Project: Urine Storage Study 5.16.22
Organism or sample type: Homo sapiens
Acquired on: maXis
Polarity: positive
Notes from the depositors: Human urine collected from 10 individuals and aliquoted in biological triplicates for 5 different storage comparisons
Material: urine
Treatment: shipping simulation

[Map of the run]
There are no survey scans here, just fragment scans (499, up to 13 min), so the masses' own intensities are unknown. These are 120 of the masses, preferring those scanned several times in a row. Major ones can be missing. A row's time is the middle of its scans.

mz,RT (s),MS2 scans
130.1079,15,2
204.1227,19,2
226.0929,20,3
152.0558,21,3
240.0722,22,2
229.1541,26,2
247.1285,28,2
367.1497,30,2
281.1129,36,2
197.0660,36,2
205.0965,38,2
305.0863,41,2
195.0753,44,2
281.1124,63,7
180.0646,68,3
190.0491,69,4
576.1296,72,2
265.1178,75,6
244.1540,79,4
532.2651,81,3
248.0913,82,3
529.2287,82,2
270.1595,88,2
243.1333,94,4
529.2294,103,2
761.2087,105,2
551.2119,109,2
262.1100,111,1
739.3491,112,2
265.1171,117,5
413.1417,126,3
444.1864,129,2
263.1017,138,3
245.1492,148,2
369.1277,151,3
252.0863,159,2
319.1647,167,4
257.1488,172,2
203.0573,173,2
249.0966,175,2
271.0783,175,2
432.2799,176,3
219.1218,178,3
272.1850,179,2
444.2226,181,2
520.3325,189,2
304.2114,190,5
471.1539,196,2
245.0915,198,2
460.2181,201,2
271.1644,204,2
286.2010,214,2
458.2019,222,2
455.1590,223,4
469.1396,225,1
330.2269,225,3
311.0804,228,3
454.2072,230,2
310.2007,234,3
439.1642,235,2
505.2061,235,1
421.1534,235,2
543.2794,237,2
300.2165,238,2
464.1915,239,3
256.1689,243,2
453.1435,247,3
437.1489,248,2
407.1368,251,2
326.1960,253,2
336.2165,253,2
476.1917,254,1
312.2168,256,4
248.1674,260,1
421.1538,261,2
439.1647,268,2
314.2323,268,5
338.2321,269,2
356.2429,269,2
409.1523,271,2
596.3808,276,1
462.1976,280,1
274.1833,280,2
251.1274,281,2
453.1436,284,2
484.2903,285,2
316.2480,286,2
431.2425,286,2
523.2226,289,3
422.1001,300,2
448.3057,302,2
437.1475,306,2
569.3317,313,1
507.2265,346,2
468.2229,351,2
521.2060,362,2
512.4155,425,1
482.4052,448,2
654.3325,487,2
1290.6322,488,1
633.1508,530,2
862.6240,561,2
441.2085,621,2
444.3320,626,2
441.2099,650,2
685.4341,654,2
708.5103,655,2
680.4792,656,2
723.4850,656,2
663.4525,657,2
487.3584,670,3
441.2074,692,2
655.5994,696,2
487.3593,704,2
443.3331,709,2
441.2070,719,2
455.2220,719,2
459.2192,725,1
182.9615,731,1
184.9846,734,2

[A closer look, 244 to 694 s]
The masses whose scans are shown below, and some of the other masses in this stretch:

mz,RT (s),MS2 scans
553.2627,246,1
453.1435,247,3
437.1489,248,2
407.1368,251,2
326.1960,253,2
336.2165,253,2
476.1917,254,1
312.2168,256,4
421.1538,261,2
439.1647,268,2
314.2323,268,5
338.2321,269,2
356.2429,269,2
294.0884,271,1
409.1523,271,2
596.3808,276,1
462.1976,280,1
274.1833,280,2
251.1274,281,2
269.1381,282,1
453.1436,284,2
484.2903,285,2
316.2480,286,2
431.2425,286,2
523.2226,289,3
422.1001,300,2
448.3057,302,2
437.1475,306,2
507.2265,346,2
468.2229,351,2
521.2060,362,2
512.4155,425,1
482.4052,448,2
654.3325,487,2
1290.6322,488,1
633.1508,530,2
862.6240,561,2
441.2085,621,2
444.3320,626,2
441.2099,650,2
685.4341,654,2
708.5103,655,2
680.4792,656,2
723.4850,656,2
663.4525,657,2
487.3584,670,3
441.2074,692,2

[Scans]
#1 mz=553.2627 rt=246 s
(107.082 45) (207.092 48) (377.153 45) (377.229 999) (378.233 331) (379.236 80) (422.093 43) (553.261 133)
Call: Ion formula probably C26H42NaO11+. Confidence 0.50.
Peak formulas, by exact mass:
553.261: C26H42NaO11+ precursor
377.153: C18H26NaO7+

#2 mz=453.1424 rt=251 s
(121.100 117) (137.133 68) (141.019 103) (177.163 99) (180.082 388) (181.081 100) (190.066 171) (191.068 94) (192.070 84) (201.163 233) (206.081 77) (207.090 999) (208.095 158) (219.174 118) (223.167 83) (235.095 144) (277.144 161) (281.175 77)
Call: Ion C22H22ClN6O3+, likely [M+H]+ of C22H21ClN6O3; structure open. Confidence 0.76.
Peak formulas, by exact mass:
207.090: C14H11N2+
121.100: C9H13+
Candidates for C22H21ClN6O3 [M+H]+, with the chance of each:
CCC(O)Cc1nc(Cl)c(C(=O)O)n1Cc1ccc(-c2ccccc2-c2nn[nH]n2)cc1 (in silico), p=0.05
CC(O)CCc1nc(Cl)c(C(=O)O)n1Cc1ccc(-c2ccccc2-c2nn[nH]n2)cc1 (in silico), p=0.04
CCC(O)C(O)c1nc(Cl)c(C=O)n1Cc1ccc(-c2ccccc2-c2nn[nH]n2)cc1 (in silico), p=0.03
other, p=0.88

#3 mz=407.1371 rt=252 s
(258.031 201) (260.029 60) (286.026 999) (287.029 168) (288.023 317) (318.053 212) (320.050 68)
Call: Amlodipine metabolite M9, CCOC(=O)c1c(COCCN)nc(C)c(C(=O)OC)c1-c1ccccc1Cl; C20H23ClN2O5, [M+H]+. No standard was run. Much of the strong signal is not assigned to this ion.

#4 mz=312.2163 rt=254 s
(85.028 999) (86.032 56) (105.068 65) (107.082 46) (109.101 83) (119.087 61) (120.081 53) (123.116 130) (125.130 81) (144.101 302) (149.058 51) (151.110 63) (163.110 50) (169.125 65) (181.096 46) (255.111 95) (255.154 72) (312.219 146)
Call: Ion formula C17H30NO4+; adduct and structure open. A better scan would help confirm this. Confidence 0.97.
Peak formulas, by exact mass:
163.110: C11H15O+
149.058: C9H9O2+
144.101: C7H14NO2+
123.116: C9H15+
120.081: C8H10N+
109.101: C8H13+
85.028: C4H5O2+

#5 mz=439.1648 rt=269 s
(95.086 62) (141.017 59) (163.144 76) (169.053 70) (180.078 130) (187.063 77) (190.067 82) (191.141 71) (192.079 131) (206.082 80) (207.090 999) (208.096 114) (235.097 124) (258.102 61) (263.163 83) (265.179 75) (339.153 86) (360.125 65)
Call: Tentatively CC(O)CCc1nc(Cl)c(CO)n1Cc1ccc(-c2ccccc2-c2nn[nH]n2)cc1 or a related isomer (C22H23ClN6O2, [M+H]+). Confidence 0.52.
Peak formulas, by exact mass:
339.153: C17H19N6O2+
235.097: C14H11N4+
207.090: C14H11N2+
192.079: C14H10N+
187.063: C8H12ClN2O+
180.078: C7H15ClNO2+
95.086: C7H11+
Candidates for C22H23ClN6O2 [M+H]+, with the chance of each:
CC(O)CCc1nc(Cl)c(CO)n1Cc1ccc(-c2ccccc2-c2nn[nH]n2)cc1, p=0.41
CCCC(O)c1nc(Cl)c(CO)n1Cc1ccc(-c2ccccc2-c2nn[nH]n2)cc1, p=0.06
other, p=0.53

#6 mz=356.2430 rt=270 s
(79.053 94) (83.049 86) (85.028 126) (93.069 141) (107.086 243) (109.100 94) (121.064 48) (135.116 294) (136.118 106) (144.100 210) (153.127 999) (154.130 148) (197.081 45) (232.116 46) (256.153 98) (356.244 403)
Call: Ion C19H34NO5+, likely [M+H]+ of C19H33NO5; structure open. Confidence 0.85.
Peak formulas, by exact mass:
356.244: C19H34NO5+ precursor
256.153: C13H22NO4+
232.116: C10H18NO5+
153.127: C10H17O+
144.100: C7H14NO2+
135.116: C10H15+
121.064: C8H9O+
109.100: C8H13+
107.086: C8H11+
93.069: C7H9+
85.028: C4H5O2+
83.049: C5H7O+
79.053: C6H7+

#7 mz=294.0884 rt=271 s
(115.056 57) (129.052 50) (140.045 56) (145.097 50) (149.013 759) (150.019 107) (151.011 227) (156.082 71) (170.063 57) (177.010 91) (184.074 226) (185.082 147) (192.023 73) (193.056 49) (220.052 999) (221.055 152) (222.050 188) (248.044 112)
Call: Ion C15H17ClNO3+, likely [M+H]+ of C15H16ClNO3; structure open. A better scan would help confirm this. Confidence 0.79.
Peak formulas, by exact mass:
248.044: C13H11ClNO2+ loss of C2H6O
220.052: C12H11ClNO+ loss of C3H6O2
185.082: C12H11NO+•
149.013: C9H6Cl+

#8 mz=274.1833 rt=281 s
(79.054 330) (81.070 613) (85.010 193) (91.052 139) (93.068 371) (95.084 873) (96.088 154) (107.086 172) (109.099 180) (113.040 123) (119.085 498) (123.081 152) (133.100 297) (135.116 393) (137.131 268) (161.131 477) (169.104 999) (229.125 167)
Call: Ion formula probably C14H28NO2S+. Confidence 0.76.
Peak formulas, by exact mass:
229.125: C12H21O2S+ loss of C2H7N
169.104: C10H17S+
161.131: C12H17+
137.131: C10H17+
135.116: C10H15+
133.100: C10H13+
119.085: C9H11+
113.040: C6H9S+
107.086: C8H11+
95.084: C7H11+
85.010: C4H5S+
81.070: C6H9+
79.054: C6H7+

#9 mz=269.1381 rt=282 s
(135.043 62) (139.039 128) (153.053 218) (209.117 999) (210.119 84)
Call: Tentatively CCCCCc1oc(CCC(=O)O)c(C(=O)O)c1C (C14H20O5, [M+H]+). Confidence 0.53.
Peak formulas, by exact mass:
209.117: C12H17O3+ loss of C2H4O2
153.053: C8H9O3+
139.039: C7H7O3+
135.043: C8H7O2+
Candidates for C14H20O5 [M+H]+, with the chance of each:
CCCCCc1oc(CCC(=O)O)c(C(=O)O)c1C, p=0.53
other, p=0.47

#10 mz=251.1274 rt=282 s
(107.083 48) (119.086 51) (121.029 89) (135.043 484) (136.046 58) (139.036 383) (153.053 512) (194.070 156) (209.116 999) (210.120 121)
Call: Elutes with scan 9, and the two masses fit one molecule, C14H20O5, as [M+H]+ there and [M+H-H2O]+ here. That would make the ion C14H19O4+.
Peak formulas, by exact mass:
209.116: C12H17O3+ loss of C2H2O
153.053: C8H9O3+ loss of C6H10O
135.043: C8H7O2+
119.086: C9H11+

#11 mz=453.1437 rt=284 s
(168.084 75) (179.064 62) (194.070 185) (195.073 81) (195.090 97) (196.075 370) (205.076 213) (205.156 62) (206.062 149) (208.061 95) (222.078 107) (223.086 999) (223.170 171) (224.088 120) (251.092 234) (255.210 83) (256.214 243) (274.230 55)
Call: Ion C22H22ClN6O3+, likely [M+H]+ of C22H21ClN6O3; structure open. Confidence 0.90. Likely class: Benzene and substituted derivatives.
Peak formulas, by exact mass:
222.078: C11H13ClN3+
208.061: C11H6N5+
196.075: C13H10NO+
195.090: C13H11N2+
194.070: C12H8N3+
Candidates for C22H21ClN6O3 [M+H]+, with the chance of each:
CCCCc1nc(Cl)c(C(=O)O)n1Cc1ccc(-c2ccccc2-c2nn[nH]n2)c(O)c1 (in silico), p=0.09
CCCCc1nc(Cl)c(C(=O)O)n1Cc1ccc(-c2ccc(O)cc2-c2nn[nH]n2)cc1, p=0.08
CCCCc1nc(Cl)c(C(=O)O)n1Cc1ccc(-c2cc(O)ccc2-c2nn[nH]n2)cc1 (in silico), p=0.04
other, p=0.79

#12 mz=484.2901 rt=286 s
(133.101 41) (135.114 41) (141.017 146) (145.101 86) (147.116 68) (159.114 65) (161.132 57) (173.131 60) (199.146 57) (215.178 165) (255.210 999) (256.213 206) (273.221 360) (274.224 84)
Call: Likely Androsterone glucuronide, CC12CCC3C(CCC4CC(OC5OC(C(=O)O)C(O)C(O)C5O)CCC43C)C1CCC2=O or a close isomer (C25H38O8, [M+NH4]+). Confidence 0.75.
Peak formulas, by exact mass:
273.221: C19H29O+
255.210: C19H27+
215.178: C16H23+
199.146: C15H19+
173.131: C13H17+
161.132: C12H17+
147.116: C11H15+
145.101: C11H13+
141.017: C6H5O4+
133.101: C10H13+

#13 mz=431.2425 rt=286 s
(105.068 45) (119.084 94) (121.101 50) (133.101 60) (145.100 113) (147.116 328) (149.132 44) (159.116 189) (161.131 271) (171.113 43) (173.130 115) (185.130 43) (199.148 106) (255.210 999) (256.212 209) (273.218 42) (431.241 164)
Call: Appears at about the same time as scan 12, and the two masses fit one molecule, C25H38O8, as [M+NH4]+ there and [M+H-2H2O]+ here. Likely Androsterone glucuronide, CC12CCC3C(CCC4CC(OC5OC(C(=O)O)C(O)C(O)C5O)CCC43C)C1CCC2=O or a close isomer (C25H38O8, [M+H-2H2O]+). Confidence 0.82. Likely class: Steroids and steroid derivatives.
Peak formulas, by exact mass:
431.241: C25H35O6+ precursor
255.210: C19H27+
199.148: C15H19+
161.131: C12H17+
159.116: C12H15+
149.132: C11H17+
147.116: C11H15+
145.100: C11H13+
133.101: C10H13+
121.101: C9H13+
119.084: C9H11+

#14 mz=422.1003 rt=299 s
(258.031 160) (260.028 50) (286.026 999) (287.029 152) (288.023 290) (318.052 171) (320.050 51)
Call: [M+H]+ of C20H20ClNO7, probably O-Des[2-aminoethyl]-O-carboxymethyl dehydroamlodipine, CCOC(=O)c1c(COCC(=O)O)nc(C)c(C(=O)OC)c1-c1ccccc1Cl. Confidence 0.88. Likely class: Benzene and substituted derivatives.
Peak formulas, by exact mass:
320.050: C12H15ClNO7+
318.052: C16H13ClNO4+
288.023: C14H8O7+•
286.026: C15H9ClNO3+
258.031: C14H9ClNO2+
Candidates for C20H20ClNO7 [M+H]+, with the chance of each:
O-Des[2-aminoethyl]-O-carboxymethyl dehydroamlodipine, CCOC(=O)c1c(COCC(=O)O)nc(C)c(C(=O)OC)c1-c1ccccc1Cl, p=0.88
other, p=0.12

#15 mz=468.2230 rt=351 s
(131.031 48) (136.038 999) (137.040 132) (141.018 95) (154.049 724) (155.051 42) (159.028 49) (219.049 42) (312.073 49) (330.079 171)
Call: Ion C23H34NO9+, likely [M+H]+ of C23H33NO9; structure open. Confidence 0.84.
Peak formulas, by exact mass:
330.079: C13H16NO9+
219.049: C8H11O7+
159.028: C6H7O5+
154.049: C7H8NO3+
141.018: C6H5O4+
136.038: C7H6NO2+

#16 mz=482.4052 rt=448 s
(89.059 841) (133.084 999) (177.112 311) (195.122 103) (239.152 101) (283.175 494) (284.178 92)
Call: Ion C25H56NO7+, likely [M+NH4]+ of C25H52O7; structure open. Confidence 0.89. Likely class: Organooxygen compounds.
Peak formulas, by exact mass:
195.122: C8H19O5+
Candidates for C25H52O7 [M+NH4]+, with the chance of each:
CCCCCCCCCCCCCOCCOCCOCCOCCOCCOCCO, p=0.27
CCCCCCCCCCCC(C)OCCOCCOCCOCCOCCOCCO (in silico), p=0.08
other, p=0.65

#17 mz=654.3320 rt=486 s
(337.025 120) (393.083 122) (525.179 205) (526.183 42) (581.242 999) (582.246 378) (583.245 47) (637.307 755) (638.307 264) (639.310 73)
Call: Ion formula probably C33H54NO8P2+. The call may need more than this one scan. Confidence 0.57.
Peak formulas, by exact mass:
638.307: C33H52O8P2+•
581.242: C29H43O8P2+ loss of C4H11N
525.179: C25H35O8P2+
393.083: C15H23O8P2+
Candidates for C33H50O8P2 [M+NH4]+, with the chance of each:
CC(C)(C)c1ccc(OP2(=O)OCC3(CO2)COP(=O)(Oc2ccc(C(C)(C)C)cc2C(C)(C)C)OC3)c(C(C)(C)C)c1, p=0.30
other, p=0.70

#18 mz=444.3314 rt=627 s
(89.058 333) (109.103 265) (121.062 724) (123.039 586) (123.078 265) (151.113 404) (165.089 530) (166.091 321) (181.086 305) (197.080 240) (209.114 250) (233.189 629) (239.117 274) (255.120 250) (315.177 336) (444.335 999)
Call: Ion formula C24H46NO6+; adduct and structure open. A better scan would help confirm this.

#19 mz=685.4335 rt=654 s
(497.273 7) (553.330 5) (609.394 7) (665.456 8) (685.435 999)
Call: Ion formula probably C42H63NaO4P+. This ion alone may not settle the call.

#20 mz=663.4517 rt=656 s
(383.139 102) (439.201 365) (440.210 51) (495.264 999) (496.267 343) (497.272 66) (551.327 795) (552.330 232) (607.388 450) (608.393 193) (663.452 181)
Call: Tris(2,4-di-tert-butylphenyl)phosphate, C42H63O4P, [M+H]+, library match (level 2). SMILES CC(C)(C)c1ccc(OP(=O)(Oc2ccc(C(C)(C)C)cc2C(C)(C)C)Oc2ccc(C(C)(C)C)cc2C(C)(C)C)c(C(C)(C)C)c1.
Peak formulas, by exact mass:
663.452: C42H64O4P+ precursor
607.388: C38H56O4P+ loss of C4H8
551.327: C34H48O4P+
495.264: C30H40O4P+
439.201: C26H32O4P+
383.139: C22H24O4P+

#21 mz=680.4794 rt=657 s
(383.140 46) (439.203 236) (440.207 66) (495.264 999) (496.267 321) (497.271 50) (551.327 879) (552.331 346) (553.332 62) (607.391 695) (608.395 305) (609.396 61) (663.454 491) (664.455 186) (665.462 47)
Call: Elutes with scan 20, and the two masses fit one molecule, C42H63O4P, as [M+H]+ there and [M+NH4]+ here. [M+NH4]+ of C42H63O4P, probably Tris(2,4-di-tert-butylphenyl)phosphate, CC(C)(C)c1ccc(OP(=O)(Oc2ccc(C(C)(C)C)cc2C(C)(C)C)Oc2ccc(C(C)(C)C)cc2C(C)(C)C)c(C(C)(C)C)c1. Confidence 0.80. Likely class: Organic phosphoric acids and derivatives.
Peak formulas, by exact mass:
663.454: C42H64O4P+ loss of NH3
607.391: C38H56O4P+ loss of C4H11N
551.327: C34H48O4P+
495.264: C30H40O4P+
439.203: C26H32O4P+
383.140: C22H24O4P+
Candidates for C42H63O4P [M+NH4]+, with the chance of each:
Tris(2,4-di-tert-butylphenyl)phosphate, CC(C)(C)c1ccc(OP(=O)(Oc2ccc(C(C)(C)C)cc2C(C)(C)C)Oc2ccc(C(C)(C)C)cc2C(C)(C)C)c(C(C)(C)C)c1, p=0.80
other, p=0.20

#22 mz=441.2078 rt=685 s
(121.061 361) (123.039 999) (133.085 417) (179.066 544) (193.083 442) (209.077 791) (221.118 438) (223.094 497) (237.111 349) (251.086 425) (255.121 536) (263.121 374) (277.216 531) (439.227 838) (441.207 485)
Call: Ion C20H34NaO9+, likely [M+Na]+ of C20H34O9; structure open. A better scan would help confirm this. Confidence 0.81.
Peak formulas, by exact mass:
441.207: C20H34NaO9+ precursor
255.121: C13H19O5+
251.086: C11H16NaO5+
237.111: C13H17O4+
223.094: C10H16NaO4+
209.077: C9H14NaO4+
193.083: C9H14NaO3+
133.085: C6H13O3+
121.061: C6H10NaO+

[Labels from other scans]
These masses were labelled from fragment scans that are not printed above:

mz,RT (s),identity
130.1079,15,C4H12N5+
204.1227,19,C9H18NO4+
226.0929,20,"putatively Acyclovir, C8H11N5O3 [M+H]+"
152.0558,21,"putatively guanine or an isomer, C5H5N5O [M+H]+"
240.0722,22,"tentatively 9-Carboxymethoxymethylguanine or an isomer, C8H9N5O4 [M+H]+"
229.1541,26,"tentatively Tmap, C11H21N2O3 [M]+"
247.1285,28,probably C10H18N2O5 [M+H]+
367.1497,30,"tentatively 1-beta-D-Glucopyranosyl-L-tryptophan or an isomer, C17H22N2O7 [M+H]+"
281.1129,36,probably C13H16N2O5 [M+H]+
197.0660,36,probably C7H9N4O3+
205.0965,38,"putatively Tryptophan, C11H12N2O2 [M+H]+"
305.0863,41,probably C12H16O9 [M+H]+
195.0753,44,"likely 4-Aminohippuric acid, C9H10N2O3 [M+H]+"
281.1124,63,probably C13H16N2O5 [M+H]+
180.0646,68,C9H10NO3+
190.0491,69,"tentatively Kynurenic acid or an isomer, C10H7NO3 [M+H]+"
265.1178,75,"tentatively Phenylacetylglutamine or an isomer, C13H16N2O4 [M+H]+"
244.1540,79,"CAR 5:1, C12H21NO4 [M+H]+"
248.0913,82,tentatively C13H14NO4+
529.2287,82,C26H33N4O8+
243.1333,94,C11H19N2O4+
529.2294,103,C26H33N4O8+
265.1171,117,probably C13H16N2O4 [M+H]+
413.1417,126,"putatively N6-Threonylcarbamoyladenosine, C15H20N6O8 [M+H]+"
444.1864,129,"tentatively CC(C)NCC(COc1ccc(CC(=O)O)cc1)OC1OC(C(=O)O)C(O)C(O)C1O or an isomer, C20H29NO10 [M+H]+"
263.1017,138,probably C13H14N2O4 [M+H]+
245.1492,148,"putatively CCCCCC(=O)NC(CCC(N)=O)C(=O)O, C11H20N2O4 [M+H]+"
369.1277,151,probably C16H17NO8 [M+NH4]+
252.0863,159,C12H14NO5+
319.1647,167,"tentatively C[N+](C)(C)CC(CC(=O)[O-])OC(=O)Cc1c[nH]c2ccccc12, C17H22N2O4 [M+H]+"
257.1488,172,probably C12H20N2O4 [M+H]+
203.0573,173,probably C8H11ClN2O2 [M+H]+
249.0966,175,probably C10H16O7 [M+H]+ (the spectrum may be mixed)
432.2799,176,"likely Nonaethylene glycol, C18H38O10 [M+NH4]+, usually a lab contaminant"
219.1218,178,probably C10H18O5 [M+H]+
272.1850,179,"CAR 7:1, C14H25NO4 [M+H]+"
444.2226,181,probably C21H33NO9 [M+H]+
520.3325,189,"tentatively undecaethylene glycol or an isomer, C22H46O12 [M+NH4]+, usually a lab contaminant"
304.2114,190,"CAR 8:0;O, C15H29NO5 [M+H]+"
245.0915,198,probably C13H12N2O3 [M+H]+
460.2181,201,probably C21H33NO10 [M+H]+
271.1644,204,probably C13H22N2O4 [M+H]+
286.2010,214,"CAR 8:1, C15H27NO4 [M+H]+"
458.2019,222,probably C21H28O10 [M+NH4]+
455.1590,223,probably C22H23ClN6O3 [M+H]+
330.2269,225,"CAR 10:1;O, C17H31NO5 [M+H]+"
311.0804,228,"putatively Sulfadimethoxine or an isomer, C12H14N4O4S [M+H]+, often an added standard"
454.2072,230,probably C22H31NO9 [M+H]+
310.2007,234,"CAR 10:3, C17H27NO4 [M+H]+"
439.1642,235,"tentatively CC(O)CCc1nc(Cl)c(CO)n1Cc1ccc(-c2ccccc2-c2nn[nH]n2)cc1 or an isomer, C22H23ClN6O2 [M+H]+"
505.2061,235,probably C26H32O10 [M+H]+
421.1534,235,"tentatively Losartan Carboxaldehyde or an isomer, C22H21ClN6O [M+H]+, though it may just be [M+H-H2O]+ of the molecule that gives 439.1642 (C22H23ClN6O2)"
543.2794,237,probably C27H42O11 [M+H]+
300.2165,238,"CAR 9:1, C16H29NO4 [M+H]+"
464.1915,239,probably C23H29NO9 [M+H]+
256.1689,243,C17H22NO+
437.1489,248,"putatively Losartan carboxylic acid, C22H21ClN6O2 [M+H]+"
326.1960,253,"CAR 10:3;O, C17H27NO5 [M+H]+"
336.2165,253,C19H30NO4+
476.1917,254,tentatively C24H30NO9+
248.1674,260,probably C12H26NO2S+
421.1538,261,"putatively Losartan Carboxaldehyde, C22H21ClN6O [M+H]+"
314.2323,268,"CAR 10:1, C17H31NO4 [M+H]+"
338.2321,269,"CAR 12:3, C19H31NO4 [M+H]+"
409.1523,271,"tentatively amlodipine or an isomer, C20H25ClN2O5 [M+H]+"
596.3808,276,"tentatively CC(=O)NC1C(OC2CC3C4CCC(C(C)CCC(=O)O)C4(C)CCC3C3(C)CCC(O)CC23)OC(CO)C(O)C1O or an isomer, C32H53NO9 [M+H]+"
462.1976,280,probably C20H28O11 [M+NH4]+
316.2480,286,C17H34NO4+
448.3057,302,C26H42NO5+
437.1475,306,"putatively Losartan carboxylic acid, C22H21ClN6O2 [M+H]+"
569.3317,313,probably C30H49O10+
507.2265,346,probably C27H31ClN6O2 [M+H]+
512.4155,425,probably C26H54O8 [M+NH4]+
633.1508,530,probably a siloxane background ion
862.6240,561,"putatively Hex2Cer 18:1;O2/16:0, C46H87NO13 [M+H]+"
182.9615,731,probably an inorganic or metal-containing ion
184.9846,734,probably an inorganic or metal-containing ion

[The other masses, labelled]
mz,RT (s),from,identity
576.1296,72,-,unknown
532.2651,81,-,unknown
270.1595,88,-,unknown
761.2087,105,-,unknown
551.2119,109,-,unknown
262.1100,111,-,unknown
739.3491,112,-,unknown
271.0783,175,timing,probably [M+Na]+ of the molecule that gives 249.0966 (C10H16O7)
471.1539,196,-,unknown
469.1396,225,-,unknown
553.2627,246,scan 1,tentatively C26H42NaO11+
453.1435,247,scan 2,probably C22H21ClN6O3 [M+H]+
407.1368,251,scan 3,"likely Amlodipine metabolite M9, C20H23ClN2O5 [M+H]+ (the spectrum may be mixed)"
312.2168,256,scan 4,probably C17H30NO4+
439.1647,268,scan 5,"tentatively CC(O)CCc1nc(Cl)c(CO)n1Cc1ccc(-c2ccccc2-c2nn[nH]n2)cc1 or an isomer, C22H23ClN6O2 [M+H]+"
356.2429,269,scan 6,probably C19H33NO5 [M+H]+
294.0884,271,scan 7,probably C15H16ClNO3 [M+H]+
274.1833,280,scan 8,tentatively C14H28NO2S+
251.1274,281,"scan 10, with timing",probably [M+H-H2O]+ of the molecule that gives 269.1381 (tentatively CCCCCc1oc(CCC(=O)O)c(C(=O)O)c1C)
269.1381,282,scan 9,"tentatively CCCCCc1oc(CCC(=O)O)c(C(=O)O)c1C, C14H20O5 [M+H]+"
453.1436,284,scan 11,probably C22H21ClN6O3 [M+H]+
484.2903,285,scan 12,"likely Androsterone glucuronide or an isomer, C25H38O8 [M+NH4]+"
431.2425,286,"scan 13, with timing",probably [M+H-2H2O]+ of the molecule that gives 484.2903 (likely Androsterone glucuronide or an isomer)
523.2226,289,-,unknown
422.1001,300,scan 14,"likely O-Des[2-aminoethyl]-O-carboxymethyl dehydroamlodipine, C20H20ClNO7 [M+H]+"
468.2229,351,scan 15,probably C23H33NO9 [M+H]+
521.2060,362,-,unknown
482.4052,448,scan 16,probably C25H52O7 [M+NH4]+
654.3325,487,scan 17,tentatively C33H54NO8P2+
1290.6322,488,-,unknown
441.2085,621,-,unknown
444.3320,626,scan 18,probably C24H46NO6+
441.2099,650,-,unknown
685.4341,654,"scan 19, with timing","probably [M+Na]+ of the molecule that gives 663.4525 (putatively Tris(2,4-di-tert-butylphenyl)phosphate), usually a lab contaminant"
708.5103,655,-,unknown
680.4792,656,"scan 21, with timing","probably [M+NH4]+ of the molecule that gives 663.4525 (putatively Tris(2,4-di-tert-butylphenyl)phosphate), usually a lab contaminant"
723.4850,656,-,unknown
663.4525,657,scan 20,"putatively Tris(2,4-di-tert-butylphenyl)phosphate, C42H63O4P [M+H]+, usually a lab contaminant"
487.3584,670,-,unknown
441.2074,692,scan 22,probably C20H34O9 [M+Na]+
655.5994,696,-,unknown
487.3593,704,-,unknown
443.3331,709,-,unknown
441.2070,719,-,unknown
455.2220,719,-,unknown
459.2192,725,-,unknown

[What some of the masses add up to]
- At 175 s, 2 masses probably come from one molecule, C10H16O7: 249.0966 [M+H]+ and 271.0783 [M+Na]+.
- At 282 s, 2 masses probably come from one molecule, tentatively CCCCCc1oc(CCC(=O)O)c(C(=O)O)c1C (C14H20O5): 269.1381 [M+H]+ and 251.1274 [M+H-H2O]+.
- At 285 s, 2 masses probably come from one molecule, likely Androsterone glucuronide or an isomer (C25H38O8): 484.2903 [M+NH4]+ and 431.2425 [M+H-2H2O]+.
- At 657 s, 3 masses probably come from one molecule, putatively Tris(2,4-di-tert-butylphenyl)phosphate (C42H63O4P), usually a lab contaminant: 663.4525 [M+H]+, 685.4341 [M+Na]+ and 680.4792 [M+NH4]+.